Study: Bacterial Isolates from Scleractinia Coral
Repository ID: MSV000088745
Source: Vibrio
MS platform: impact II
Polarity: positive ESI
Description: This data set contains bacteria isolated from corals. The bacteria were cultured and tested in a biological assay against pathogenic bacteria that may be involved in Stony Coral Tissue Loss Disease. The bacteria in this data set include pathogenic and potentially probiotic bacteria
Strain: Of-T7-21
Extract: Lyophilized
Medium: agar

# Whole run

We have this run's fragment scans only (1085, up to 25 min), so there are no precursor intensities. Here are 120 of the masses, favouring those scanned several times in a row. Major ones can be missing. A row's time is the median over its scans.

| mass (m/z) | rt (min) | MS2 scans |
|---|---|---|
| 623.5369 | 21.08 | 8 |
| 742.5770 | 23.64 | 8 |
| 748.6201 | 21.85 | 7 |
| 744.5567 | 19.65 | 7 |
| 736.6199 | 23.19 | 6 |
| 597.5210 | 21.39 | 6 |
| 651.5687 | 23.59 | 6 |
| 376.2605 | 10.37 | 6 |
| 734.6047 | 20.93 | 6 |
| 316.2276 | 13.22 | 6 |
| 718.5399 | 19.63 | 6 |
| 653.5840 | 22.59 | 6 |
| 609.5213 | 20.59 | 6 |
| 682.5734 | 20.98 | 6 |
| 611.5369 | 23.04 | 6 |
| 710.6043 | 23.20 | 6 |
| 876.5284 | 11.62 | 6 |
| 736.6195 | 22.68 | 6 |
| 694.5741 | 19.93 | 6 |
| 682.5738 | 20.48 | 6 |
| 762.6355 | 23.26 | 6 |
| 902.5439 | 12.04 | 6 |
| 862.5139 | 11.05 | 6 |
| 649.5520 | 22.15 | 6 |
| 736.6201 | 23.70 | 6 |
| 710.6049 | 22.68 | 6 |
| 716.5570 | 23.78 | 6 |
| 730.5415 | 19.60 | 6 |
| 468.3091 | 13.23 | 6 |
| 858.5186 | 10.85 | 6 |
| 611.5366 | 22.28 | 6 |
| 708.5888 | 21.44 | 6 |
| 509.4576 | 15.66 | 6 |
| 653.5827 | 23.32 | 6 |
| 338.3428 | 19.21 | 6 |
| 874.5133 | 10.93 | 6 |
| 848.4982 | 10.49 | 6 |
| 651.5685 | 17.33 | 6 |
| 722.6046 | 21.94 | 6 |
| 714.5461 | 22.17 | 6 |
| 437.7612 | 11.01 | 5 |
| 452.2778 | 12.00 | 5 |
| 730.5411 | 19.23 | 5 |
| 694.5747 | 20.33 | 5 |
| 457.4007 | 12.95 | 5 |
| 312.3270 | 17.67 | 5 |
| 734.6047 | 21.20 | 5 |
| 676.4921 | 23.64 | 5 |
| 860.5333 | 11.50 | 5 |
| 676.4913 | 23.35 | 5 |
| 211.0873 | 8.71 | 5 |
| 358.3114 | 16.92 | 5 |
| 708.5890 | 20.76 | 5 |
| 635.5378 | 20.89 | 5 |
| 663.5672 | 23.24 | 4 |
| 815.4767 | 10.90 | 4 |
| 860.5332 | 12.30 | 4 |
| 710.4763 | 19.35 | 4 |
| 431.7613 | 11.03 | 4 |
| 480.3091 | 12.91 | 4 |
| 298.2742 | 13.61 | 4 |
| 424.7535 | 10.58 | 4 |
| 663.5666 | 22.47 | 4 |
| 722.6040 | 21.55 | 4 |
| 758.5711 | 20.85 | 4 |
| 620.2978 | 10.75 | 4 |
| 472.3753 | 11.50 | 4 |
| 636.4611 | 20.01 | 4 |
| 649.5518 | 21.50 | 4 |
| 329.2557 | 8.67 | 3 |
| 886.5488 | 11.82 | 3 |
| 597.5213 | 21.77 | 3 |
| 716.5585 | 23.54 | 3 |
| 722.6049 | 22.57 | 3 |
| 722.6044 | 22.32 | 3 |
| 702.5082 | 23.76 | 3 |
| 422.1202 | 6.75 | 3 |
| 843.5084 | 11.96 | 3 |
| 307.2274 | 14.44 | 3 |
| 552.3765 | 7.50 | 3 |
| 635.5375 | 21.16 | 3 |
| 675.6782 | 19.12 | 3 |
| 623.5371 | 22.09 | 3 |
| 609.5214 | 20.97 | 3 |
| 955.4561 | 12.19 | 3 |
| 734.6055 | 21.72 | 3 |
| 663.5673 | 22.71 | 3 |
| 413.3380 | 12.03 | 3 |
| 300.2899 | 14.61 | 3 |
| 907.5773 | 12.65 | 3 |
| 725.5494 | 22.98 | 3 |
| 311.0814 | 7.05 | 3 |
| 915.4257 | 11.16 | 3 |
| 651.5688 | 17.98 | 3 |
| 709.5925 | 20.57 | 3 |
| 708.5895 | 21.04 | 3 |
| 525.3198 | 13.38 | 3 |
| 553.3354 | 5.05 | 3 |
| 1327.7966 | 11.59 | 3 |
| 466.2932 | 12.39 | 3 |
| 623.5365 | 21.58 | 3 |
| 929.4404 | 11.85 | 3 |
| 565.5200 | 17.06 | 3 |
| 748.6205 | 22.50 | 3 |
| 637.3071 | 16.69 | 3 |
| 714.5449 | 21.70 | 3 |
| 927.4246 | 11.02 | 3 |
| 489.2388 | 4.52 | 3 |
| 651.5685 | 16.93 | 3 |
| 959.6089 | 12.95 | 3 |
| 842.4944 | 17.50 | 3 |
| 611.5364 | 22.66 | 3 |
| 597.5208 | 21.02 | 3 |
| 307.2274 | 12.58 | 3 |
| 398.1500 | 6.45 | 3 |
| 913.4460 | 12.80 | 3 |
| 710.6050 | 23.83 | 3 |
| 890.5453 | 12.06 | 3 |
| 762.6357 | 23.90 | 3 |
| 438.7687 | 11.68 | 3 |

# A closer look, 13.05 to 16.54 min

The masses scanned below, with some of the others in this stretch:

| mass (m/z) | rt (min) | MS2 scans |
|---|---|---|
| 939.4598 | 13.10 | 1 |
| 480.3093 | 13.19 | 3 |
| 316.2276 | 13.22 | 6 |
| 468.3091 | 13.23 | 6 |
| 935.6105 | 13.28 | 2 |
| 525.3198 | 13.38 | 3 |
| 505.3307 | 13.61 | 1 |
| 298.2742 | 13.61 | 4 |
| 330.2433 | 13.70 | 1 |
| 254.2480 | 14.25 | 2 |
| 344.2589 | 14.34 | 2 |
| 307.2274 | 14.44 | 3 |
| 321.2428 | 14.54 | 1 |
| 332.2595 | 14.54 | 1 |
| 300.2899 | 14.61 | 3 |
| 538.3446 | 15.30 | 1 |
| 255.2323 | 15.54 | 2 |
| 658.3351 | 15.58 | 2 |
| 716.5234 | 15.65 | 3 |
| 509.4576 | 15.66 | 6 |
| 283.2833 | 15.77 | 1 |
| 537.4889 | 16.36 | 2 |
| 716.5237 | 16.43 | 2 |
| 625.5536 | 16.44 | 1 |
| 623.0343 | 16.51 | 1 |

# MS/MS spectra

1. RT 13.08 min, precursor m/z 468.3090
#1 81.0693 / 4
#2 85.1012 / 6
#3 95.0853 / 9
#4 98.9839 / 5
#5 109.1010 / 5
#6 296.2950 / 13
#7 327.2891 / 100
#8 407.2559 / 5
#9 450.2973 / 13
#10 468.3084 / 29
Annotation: LPE 17:0, C22H46NO7P, [M+H]+; lysophosphatidylethanolamine by its class-specific fragments. Branching and the place of the chain on the backbone are not determined.
Peak assignments:
  81.0693: C6H9+
  85.1012: C6H13+
  95.0853: C7H11+
  98.9839: H4O4P+
  109.1010: C8H13+
  296.2950: C19H38NO+
  327.2891: C20H39O3+
  407.2559: C20H40O6P+ (loss of C2H7NO)
  450.2973: C22H45NO6P+ (loss of H2O)
  468.3084: C22H47NO7P+ precursor

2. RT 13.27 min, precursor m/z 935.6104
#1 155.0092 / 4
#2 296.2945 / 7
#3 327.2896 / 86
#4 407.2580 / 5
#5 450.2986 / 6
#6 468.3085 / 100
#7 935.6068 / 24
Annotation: Comes out with scan 1, and together they fit one molecule, C22H46NO7P, as [M+H]+ there and [2M+H]+ here. That would make the ion C44H93N2O14P2+.
Peak assignments:
  296.2945: C19H38NO+
  327.2896: C20H39O3+
  468.3085: C22H47NO7P+
  935.6068: C44H93N2O14P2+ precursor

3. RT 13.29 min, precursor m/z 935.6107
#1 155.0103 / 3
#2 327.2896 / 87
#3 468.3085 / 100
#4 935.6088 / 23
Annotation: This mass peaks at the same time as that of scan 1, and the two masses fit one molecule, C22H46NO7P, as [M+H]+ there and [2M+H]+ here. That would make the ion C44H93N2O14P2+.
Peak assignments:
  327.2896: C20H39O3+
  468.3085: C22H47NO7P+
  935.6088: C44H93N2O14P2+ precursor

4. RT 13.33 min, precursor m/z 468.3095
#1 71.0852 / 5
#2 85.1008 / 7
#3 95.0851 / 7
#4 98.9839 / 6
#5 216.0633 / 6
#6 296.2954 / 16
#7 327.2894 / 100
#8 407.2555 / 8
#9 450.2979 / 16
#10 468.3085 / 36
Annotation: Level 3: LPE 17:0 | C22H46NO7P | [M+H]+. The spectrum gives chain length, not branching or attachment site.
Peak assignments:
  71.0852: C5H11+
  85.1008: C6H13+
  95.0851: C7H11+
  98.9839: H4O4P+
  216.0633: C5H15NO6P+
  296.2954: C19H38NO+
  327.2894: C20H39O3+
  407.2555: C20H40O6P+ (loss of C2H7NO)
  450.2979: C22H45NO6P+ (loss of H2O)
  468.3085: C22H47NO7P+ precursor

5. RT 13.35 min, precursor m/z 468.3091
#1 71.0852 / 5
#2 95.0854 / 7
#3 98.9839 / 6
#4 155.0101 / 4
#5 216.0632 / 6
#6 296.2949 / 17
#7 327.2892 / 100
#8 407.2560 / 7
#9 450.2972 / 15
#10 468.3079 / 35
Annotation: Level 3: LPE 17:0 | C22H46NO7P | [M+H]+.
Peak assignments:
  71.0852: C5H11+
  95.0854: C7H11+
  98.9839: H4O4P+
  155.0101: C3H8O5P+
  216.0632: C5H15NO6P+
  296.2949: C19H38NO+
  327.2892: C20H39O3+
  407.2560: C20H40O6P+ (loss of C2H7NO)
  450.2972: C22H45NO6P+ (loss of H2O)
  468.3079: C22H47NO7P+ precursor

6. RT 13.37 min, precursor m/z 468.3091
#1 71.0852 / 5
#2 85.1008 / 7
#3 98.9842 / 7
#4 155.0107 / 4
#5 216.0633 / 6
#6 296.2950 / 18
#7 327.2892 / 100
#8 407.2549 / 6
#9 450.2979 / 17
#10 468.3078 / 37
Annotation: LPE 17:0, C22H46NO7P, [M+H]+; lysophosphatidylethanolamine by its class-specific fragments. The spectrum gives chain length, not branching or attachment site.
Peak assignments:
  71.0852: C5H11+
  85.1008: C6H13+
  98.9842: H4O4P+
  155.0107: C3H8O5P+
  216.0633: C5H15NO6P+
  296.2950: C19H38NO+
  327.2892: C20H39O3+
  407.2549: C20H40O6P+ (loss of C2H7NO)
  450.2979: C22H45NO6P+ (loss of H2O)
  468.3078: C22H47NO7P+ precursor

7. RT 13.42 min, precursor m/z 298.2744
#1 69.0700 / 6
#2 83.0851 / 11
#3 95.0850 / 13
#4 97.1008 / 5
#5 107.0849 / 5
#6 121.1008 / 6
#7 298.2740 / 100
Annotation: Ion formula C18H36NO2+; adduct and structure open. (p = 1.00).
Peak assignments:
  69.0700: C5H9+
  83.0851: C6H11+
  95.0850: C7H11+
  97.1008: C7H13+
  107.0849: C8H11+
  121.1008: C9H13+
  298.2740: C18H36NO2+ precursor

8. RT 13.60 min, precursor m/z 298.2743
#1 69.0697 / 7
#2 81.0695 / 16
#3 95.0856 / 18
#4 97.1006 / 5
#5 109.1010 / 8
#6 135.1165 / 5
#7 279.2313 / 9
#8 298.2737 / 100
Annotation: Ion formula C18H36NO2+; adduct and structure open. (p = 0.99).
Peak assignments:
  69.0697: C5H9+
  81.0695: C6H9+
  95.0856: C7H11+
  97.1006: C7H13+
  109.1010: C8H13+
  135.1165: C10H15+
  298.2737: C18H36NO2+ precursor

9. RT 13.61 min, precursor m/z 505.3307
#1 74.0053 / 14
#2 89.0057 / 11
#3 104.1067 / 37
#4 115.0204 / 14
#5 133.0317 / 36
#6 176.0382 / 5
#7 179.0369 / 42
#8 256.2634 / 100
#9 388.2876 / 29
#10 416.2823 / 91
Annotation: Likely formula C25H48N2O6S ([M+H]+, ion C25H49N2O6S+). (p = 0.77).
Ranked candidates for C25H48N2O6S [M+H]+:
  CCCCCCCCCCCCCCCC(=O)NC(CSCC(O)CO)C(=O)NC(C)C(=O)O (in silico) 0.15
  not listed 0.85
Peak assignments:
  74.0053: C2H4NS+
  89.0057: C3H5OS+
  104.1067: C5H14NO+
  115.0204: C5H7OS+
  133.0317: C5H9O2S+
  176.0382: C6H10NO3S+
  179.0369: C6H11O4S+
  256.2634: C16H34NO+
  388.2876: C21H42NO3S+
  416.2823: C22H42NO4S+ (loss of C3H7NO2)

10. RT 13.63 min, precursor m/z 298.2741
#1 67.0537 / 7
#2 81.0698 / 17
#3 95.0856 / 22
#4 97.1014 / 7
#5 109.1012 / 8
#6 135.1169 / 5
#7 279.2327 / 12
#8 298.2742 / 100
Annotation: Ion formula C18H36NO2+; adduct and structure open. (p = 1.00).
Peak assignments:
  67.0537: C5H7+
  81.0698: C6H9+
  95.0856: C7H11+
  97.1014: C7H13+
  109.1012: C8H13+
  135.1169: C10H15+
  298.2742: C18H36NO2+ precursor

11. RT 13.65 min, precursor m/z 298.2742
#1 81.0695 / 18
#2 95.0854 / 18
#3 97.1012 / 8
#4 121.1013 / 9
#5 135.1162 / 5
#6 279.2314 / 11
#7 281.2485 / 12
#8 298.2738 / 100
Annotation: Ion formula C18H36NO2+; adduct and structure open. (p = 1.00).
Peak assignments:
  81.0695: C6H9+
  95.0854: C7H11+
  97.1012: C7H13+
  121.1013: C9H13+
  135.1162: C10H15+
  298.2738: C18H36NO2+ precursor

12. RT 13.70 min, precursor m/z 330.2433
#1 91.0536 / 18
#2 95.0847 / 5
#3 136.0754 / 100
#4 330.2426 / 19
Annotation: Ion formula C21H32NO2+; adduct and structure open. (p = 0.99).
Ranked candidates for C21H31NO2 [M+H]+:
  CC(C)C1CCC(C)(C)CC1CC(=O)NCC(=O)c1ccccc1 0.07
  CCCCC=CC1(CCCC)CCN(c2ccc(OC)cc2)C1=O 0.05
  CCCCC=CC1(CC(C)C)CCN(c2ccc(OC)cc2)C1=O 0.04
  not listed 0.84
Peak assignments:
  91.0536: C7H7+
  95.0847: C7H11+
  136.0754: C8H10NO+
  330.2426: C21H32NO2+ precursor

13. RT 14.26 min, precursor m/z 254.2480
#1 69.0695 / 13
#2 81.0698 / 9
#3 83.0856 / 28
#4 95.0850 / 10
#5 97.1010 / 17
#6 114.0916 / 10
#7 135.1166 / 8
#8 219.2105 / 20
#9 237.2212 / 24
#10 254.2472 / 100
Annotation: Likely formula C16H31NO ([M+H]+, ion C16H32NO+). (p = 0.78).
Peak assignments:
  69.0695: C5H9+
  81.0698: C6H9+
  83.0856: C6H11+
  95.0850: C7H11+
  97.1010: C7H13+
  114.0916: C6H12NO+
  135.1166: C10H15+
  219.2105: C16H27+ (loss of H2O + NH3)
  237.2212: C16H29O+ (loss of NH3)
  254.2472: C16H32NO+ precursor

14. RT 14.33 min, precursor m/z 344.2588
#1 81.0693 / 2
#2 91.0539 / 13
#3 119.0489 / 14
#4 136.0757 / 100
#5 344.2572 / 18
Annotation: Ion formula C22H34NO2+; adduct and structure open. (p = 1.00).
Peak assignments:
  91.0539: C7H7+
  119.0489: C8H7O+
  136.0757: C8H10NO+
  344.2572: C22H34NO2+ precursor

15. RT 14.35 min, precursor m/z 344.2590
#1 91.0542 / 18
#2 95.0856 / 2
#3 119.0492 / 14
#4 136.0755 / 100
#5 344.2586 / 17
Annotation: Ion formula C22H34NO2+; adduct and structure open. (p = 1.00).
Peak assignments:
  91.0542: C7H7+
  119.0492: C8H7O+
  136.0755: C8H10NO+
  344.2586: C22H34NO2+ precursor

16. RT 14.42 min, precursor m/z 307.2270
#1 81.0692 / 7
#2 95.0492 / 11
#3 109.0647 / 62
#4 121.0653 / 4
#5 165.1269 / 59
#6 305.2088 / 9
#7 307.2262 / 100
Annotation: Ion formula C19H31O3+; adduct and structure open. (p = 0.99).
Ranked candidates for C19H30O3 [M+H]+:
  9-(3-methyl-5-pentylfuran-2-yl)non-8-enoic acid, CCCCCc1cc(C)c(C=CCCCCCCC(=O)O)o1 0.34
  not listed 0.66
Peak assignments:
  81.0692: C6H9+
  95.0492: C6H7O+
  109.0647: C7H9O+
  121.0653: C8H9O+
  165.1269: C11H17O+
  307.2262: C19H31O3+ precursor

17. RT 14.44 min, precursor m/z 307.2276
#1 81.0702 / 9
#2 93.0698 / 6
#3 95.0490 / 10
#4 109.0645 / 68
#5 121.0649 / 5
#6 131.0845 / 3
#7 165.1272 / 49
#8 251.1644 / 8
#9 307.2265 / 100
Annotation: Ion formula C19H31O3+; adduct and structure open. (p = 1.00).
Peak assignments:
  81.0702: C6H9+
  93.0698: C7H9+
  95.0490: C6H7O+
  109.0645: C7H9O+
  121.0649: C8H9O+
  131.0845: C10H11+
  165.1272: C11H17O+
  251.1644: C15H23O3+ (loss of C4H8)
  307.2265: C19H31O3+ precursor

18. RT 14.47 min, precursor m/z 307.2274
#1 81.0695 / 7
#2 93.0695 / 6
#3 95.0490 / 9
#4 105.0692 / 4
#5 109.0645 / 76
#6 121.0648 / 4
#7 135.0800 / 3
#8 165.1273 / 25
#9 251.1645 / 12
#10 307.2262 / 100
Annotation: Ion formula C19H31O3+; adduct and structure open. (p = 1.00).
Peak assignments:
  81.0695: C6H9+
  93.0695: C7H9+
  95.0490: C6H7O+
  105.0692: C8H9+
  109.0645: C7H9O+
  121.0648: C8H9O+
  165.1273: C11H17O+
  251.1645: C15H23O3+ (loss of C4H8)
  307.2262: C19H31O3+ precursor

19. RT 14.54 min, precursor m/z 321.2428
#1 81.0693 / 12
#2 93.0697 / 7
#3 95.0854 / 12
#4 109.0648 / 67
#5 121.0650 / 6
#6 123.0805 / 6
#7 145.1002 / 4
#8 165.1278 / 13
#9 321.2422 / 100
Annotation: Ion formula C20H33O3+; adduct and structure open. (p = 1.00).
Peak assignments:
  81.0693: C6H9+
  93.0697: C7H9+
  95.0854: C7H11+
  109.0648: C7H9O+
  121.0650: C8H9O+
  123.0805: C8H11O+
  145.1002: C11H13+
  165.1278: C11H17O+
  321.2422: C20H33O3+ precursor

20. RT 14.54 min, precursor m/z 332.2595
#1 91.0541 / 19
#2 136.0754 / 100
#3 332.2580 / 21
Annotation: Ion formula C21H34NO2+; adduct and structure open. (p = 0.94).
Ranked candidates for C21H35NO3 [M+H-H2O]+:
  CCCCCCCCCCCCC(=O)NCC(O)c1ccc(O)cc1 (in silico) 0.12
  not listed 0.88
Peak assignments:
  91.0541: C7H7+
  136.0754: C8H10NO+
  332.2580: C21H34NO2+ precursor

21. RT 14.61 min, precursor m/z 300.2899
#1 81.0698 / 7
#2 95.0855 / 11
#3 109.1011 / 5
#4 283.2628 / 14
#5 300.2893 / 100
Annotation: Ion formula C18H38NO2+; adduct and structure open. (p = 1.00).
Peak assignments:
  81.0698: C6H9+
  95.0855: C7H11+
  109.1011: C8H13+
  283.2628: C18H35O2+ (loss of NH3)
  300.2893: C18H38NO2+ precursor

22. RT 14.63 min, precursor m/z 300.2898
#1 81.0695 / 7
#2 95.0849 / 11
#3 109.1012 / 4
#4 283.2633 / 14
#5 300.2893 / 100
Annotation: Ion formula C18H38NO2+; adduct and structure open. (p = 1.00).
Peak assignments:
  81.0695: C6H9+
  95.0849: C7H11+
  109.1012: C8H13+
  283.2633: C18H35O2+ (loss of NH3)
  300.2893: C18H38NO2+ precursor

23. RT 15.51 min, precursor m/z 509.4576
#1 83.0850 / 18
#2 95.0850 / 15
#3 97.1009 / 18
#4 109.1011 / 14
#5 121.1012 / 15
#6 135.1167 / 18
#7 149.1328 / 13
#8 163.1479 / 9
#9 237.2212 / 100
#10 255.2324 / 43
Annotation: Ion formula C32H61O4+; adduct and structure open. (p = 0.99).
Peak assignments:
  83.0850: C6H11+
  95.0850: C7H11+
  97.1009: C7H13+
  109.1011: C8H13+
  121.1012: C9H13+
  135.1167: C10H15+
  149.1328: C11H17+
  163.1479: C12H19+
  237.2212: C16H29O+
  255.2324: C16H31O2+

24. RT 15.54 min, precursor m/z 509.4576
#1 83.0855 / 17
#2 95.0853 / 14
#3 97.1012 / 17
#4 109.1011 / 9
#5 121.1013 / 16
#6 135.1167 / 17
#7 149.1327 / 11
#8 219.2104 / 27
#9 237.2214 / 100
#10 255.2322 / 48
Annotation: Ion formula C32H61O4+; adduct and structure open. (p = 0.99).
Peak assignments:
  83.0855: C6H11+
  95.0853: C7H11+
  97.1012: C7H13+
  109.1011: C8H13+
  121.1013: C9H13+
  135.1167: C10H15+
  149.1327: C11H17+
  219.2104: C16H27+
  237.2214: C16H29O+
  255.2322: C16H31O2+

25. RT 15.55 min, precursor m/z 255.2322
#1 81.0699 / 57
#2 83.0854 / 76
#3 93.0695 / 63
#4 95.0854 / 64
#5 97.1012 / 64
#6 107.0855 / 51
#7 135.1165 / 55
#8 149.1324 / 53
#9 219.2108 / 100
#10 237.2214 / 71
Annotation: Ion formula C16H31O2+; adduct and structure open. (p = 1.00). Likely class: Fatty Acyls.
Peak assignments:
  81.0699: C6H9+
  83.0854: C6H11+
  93.0695: C7H9+
  95.0854: C7H11+
  97.1012: C7H13+
  107.0855: C8H11+
  135.1165: C10H15+
  219.2108: C16H27+ (loss of 2 H2O)
  237.2214: C16H29O+ (loss of H2O)

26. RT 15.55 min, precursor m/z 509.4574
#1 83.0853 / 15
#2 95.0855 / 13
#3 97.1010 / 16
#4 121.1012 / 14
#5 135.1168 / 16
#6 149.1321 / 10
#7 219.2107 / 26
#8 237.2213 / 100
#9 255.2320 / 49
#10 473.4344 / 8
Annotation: Ion formula C32H61O4+; adduct and structure open. (p = 0.99).
Peak assignments:
  83.0853: C6H11+
  95.0855: C7H11+
  97.1010: C7H13+
  121.1012: C9H13+
  135.1168: C10H15+
  149.1321: C11H17+
  219.2107: C16H27+
  237.2213: C16H29O+
  255.2320: C16H31O2+
  473.4344: C32H57O2+ (loss of 2 H2O)

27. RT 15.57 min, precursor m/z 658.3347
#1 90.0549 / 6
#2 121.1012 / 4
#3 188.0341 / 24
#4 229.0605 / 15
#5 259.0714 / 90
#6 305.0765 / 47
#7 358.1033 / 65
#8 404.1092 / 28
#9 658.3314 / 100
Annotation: Small ions: 90.0549 C3H8NO2+. Tentative formulas, best first: C34H48N3O10+, score 0.22. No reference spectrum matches.

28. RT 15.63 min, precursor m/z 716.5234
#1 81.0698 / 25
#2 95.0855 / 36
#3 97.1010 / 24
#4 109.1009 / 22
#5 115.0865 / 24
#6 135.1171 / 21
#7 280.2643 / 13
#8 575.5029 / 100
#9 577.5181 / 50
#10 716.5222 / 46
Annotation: [M+H]+ of PE 34:2, C39H74NO8P (rule-based lipid annotation). Only the total of carbons and double bonds is known.
Peak assignments:
  81.0698: C6H9+
  95.0855: C7H11+
  97.1010: C7H13+
  109.1009: C8H13+
  135.1171: C10H15+
  575.5029: C37H67O4+
  577.5181: C37H69O4+
  716.5222: C39H75NO8P+ precursor

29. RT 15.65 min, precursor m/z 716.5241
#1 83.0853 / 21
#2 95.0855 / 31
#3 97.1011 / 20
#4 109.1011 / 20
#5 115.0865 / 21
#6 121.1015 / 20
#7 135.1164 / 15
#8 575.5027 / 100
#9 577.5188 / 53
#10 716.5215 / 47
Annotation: Level 3: PE 34:2 | C39H74NO8P | [M+H]+.
Peak assignments:
  83.0853: C6H11+
  95.0855: C7H11+
  97.1011: C7H13+
  109.1011: C8H13+
  121.1015: C9H13+
  135.1164: C10H15+
  575.5027: C37H67O4+
  577.5188: C37H69O4+
  716.5215: C39H75NO8P+ precursor

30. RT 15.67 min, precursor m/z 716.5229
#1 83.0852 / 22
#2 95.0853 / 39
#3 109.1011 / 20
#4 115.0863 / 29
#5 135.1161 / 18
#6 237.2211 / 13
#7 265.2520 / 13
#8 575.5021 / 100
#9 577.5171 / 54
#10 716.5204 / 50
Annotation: PE 34:2, C39H74NO8P, [M+H]+; phosphatidylethanolamine by its class-specific fragments.
Peak assignments:
  83.0852: C6H11+
  95.0853: C7H11+
  109.1011: C8H13+
  135.1161: C10H15+
  237.2211: C16H29O+
  265.2520: C18H33O+
  575.5021: C37H67O4+
  577.5171: C37H69O4+
  716.5204: C39H75NO8P+ precursor

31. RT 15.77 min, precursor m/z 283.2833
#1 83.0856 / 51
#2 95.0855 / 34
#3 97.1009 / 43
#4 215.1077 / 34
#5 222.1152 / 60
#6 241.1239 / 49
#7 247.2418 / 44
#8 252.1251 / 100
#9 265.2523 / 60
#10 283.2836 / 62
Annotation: Best ion formula, uncertain: C18H36NO+. The selected precursor is its M+1 isotope peak.

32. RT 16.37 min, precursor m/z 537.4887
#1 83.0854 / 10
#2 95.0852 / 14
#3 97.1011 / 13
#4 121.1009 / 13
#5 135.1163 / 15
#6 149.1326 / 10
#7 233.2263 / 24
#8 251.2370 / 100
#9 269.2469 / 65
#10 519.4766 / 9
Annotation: Ion formula C34H65O4+; adduct and structure open. (p = 1.00). Likely class: Fatty Acyls.
Peak assignments:
  83.0854: C6H11+
  95.0852: C7H11+
  97.1011: C7H13+
  121.1009: C9H13+
  135.1163: C10H15+
  149.1326: C11H17+
  233.2263: C17H29+
  251.2370: C17H31O+
  269.2469: C17H33O2+
  519.4766: C34H63O3+ (loss of H2O)

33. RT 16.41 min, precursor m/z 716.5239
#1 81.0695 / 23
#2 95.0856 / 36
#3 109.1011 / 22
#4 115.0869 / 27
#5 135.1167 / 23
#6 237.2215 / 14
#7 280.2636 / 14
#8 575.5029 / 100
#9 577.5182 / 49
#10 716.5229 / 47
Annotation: Fragments are those of a phosphatidylethanolamine. Mass fits PE 34:2, C39H74NO8P, as [M+H]+.
Peak assignments:
  81.0695: C6H9+
  95.0856: C7H11+
  109.1011: C8H13+
  135.1167: C10H15+
  237.2215: C16H29O+
  280.2636: C18H34NO+
  575.5029: C37H67O4+
  577.5182: C37H69O4+
  716.5229: C39H75NO8P+ precursor

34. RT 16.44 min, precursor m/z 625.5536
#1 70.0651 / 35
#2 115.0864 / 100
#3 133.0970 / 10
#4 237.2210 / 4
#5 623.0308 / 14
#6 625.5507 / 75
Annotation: Best ion formula, uncertain: C37H73N2O5+. (p = 0.65). Likely class: Carboxylic acids and derivatives.
Ranked candidates for C37H72N2O5 [M+H]+:
  5-amino-2-(9-decanoyloxydocosanoylamino)pentanoic acid, CCCCCCCCCCCCCC(CCCCCCCC(=O)NC(CCCN)C(=O)O)OC(=O)CCCCCCCCC 0.24
  5-amino-2-(9-undecanoyloxyhenicosanoylamino)pentanoic acid, CCCCCCCCCCCCC(CCCCCCCC(=O)NC(CCCN)C(=O)O)OC(=O)CCCCCCCCCC 0.07
  5-amino-2-(9-dodecanoyloxyicosanoylamino)pentanoic acid, CCCCCCCCCCCC(=O)OC(CCCCCCCCCCC)CCCCCCCC(=O)NC(CCCN)C(=O)O 0.06
  5-amino-2-(9-tridecanoyloxynonadecanoylamino)pentanoic acid, CCCCCCCCCCCCC(=O)OC(CCCCCCCCCC)CCCCCCCC(=O)NC(CCCN)C(=O)O 0.04
  CCCCCCCCCCCCCC(=O)OC(CCCCCCCCC)CCCCCCCC(=O)NC(CCCN)C(=O)O 0.04
  not listed 0.55
Peak assignments:
  70.0651: C4H8N+
  115.0864: C5H11N2O+
  133.0970: C5H13N2O2+
  625.5507: C37H73N2O5+ precursor

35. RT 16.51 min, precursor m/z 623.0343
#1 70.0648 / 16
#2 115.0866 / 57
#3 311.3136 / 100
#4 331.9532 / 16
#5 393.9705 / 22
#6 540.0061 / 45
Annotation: Small ions: 115.0866 C5H11N2O+, 70.0648 C4H8N+. Often a marker: 70.0648 (proline immonium); isomers are possible. No formula scored well. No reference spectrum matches.

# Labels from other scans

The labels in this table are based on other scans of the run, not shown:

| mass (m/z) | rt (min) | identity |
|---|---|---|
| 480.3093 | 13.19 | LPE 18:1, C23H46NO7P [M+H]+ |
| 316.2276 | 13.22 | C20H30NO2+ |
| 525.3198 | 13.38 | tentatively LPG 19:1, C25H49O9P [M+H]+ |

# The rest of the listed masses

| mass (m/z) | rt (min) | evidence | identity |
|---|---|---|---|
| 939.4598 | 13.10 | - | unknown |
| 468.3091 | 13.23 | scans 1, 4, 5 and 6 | LPE 17:0, C22H46NO7P [M+H]+ |
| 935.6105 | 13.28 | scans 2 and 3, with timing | probably [2M+H]+ of the molecule that gives 468.3091 (LPE 17:0) |
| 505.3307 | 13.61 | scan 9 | probably C25H48N2O6S [M+H]+ |
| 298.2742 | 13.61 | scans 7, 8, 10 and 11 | C18H36NO2+ |
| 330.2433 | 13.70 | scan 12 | C21H32NO2+ |
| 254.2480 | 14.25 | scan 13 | probably C16H31NO [M+H]+ |
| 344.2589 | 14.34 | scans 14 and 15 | C22H34NO2+ |
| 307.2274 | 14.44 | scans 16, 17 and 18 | C19H31O3+ |
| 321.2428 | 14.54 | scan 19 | C20H33O3+ |
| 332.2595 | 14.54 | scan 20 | C21H34NO2+ |
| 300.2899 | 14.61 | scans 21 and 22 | C18H38NO2+ |
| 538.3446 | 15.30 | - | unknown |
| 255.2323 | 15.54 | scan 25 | C16H31O2+ |
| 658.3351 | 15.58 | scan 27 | unknown |
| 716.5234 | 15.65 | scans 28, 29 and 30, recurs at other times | PE 34:2, C39H74NO8P [M+H]+ (perhaps background, or a peak's tail) |
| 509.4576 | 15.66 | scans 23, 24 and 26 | C32H61O4+ |
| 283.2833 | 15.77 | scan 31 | perhaps an isotope peak of C18H36NO+ |
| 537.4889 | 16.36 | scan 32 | C34H65O4+ |
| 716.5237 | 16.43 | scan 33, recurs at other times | PE 34:2, C39H74NO8P [M+H]+ (perhaps background, or a peak's tail) |
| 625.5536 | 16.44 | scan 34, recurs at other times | tentatively C37H73N2O5+ (perhaps background, or a peak's tail) |
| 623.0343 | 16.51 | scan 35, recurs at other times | unknown (perhaps background, or a peak's tail) |

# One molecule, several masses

- At 13.23 min, 2 masses probably come from one molecule, LPE 17:0 (C22H46NO7P): 468.3091 [M+H]+ and 935.6105 [2M+H]+.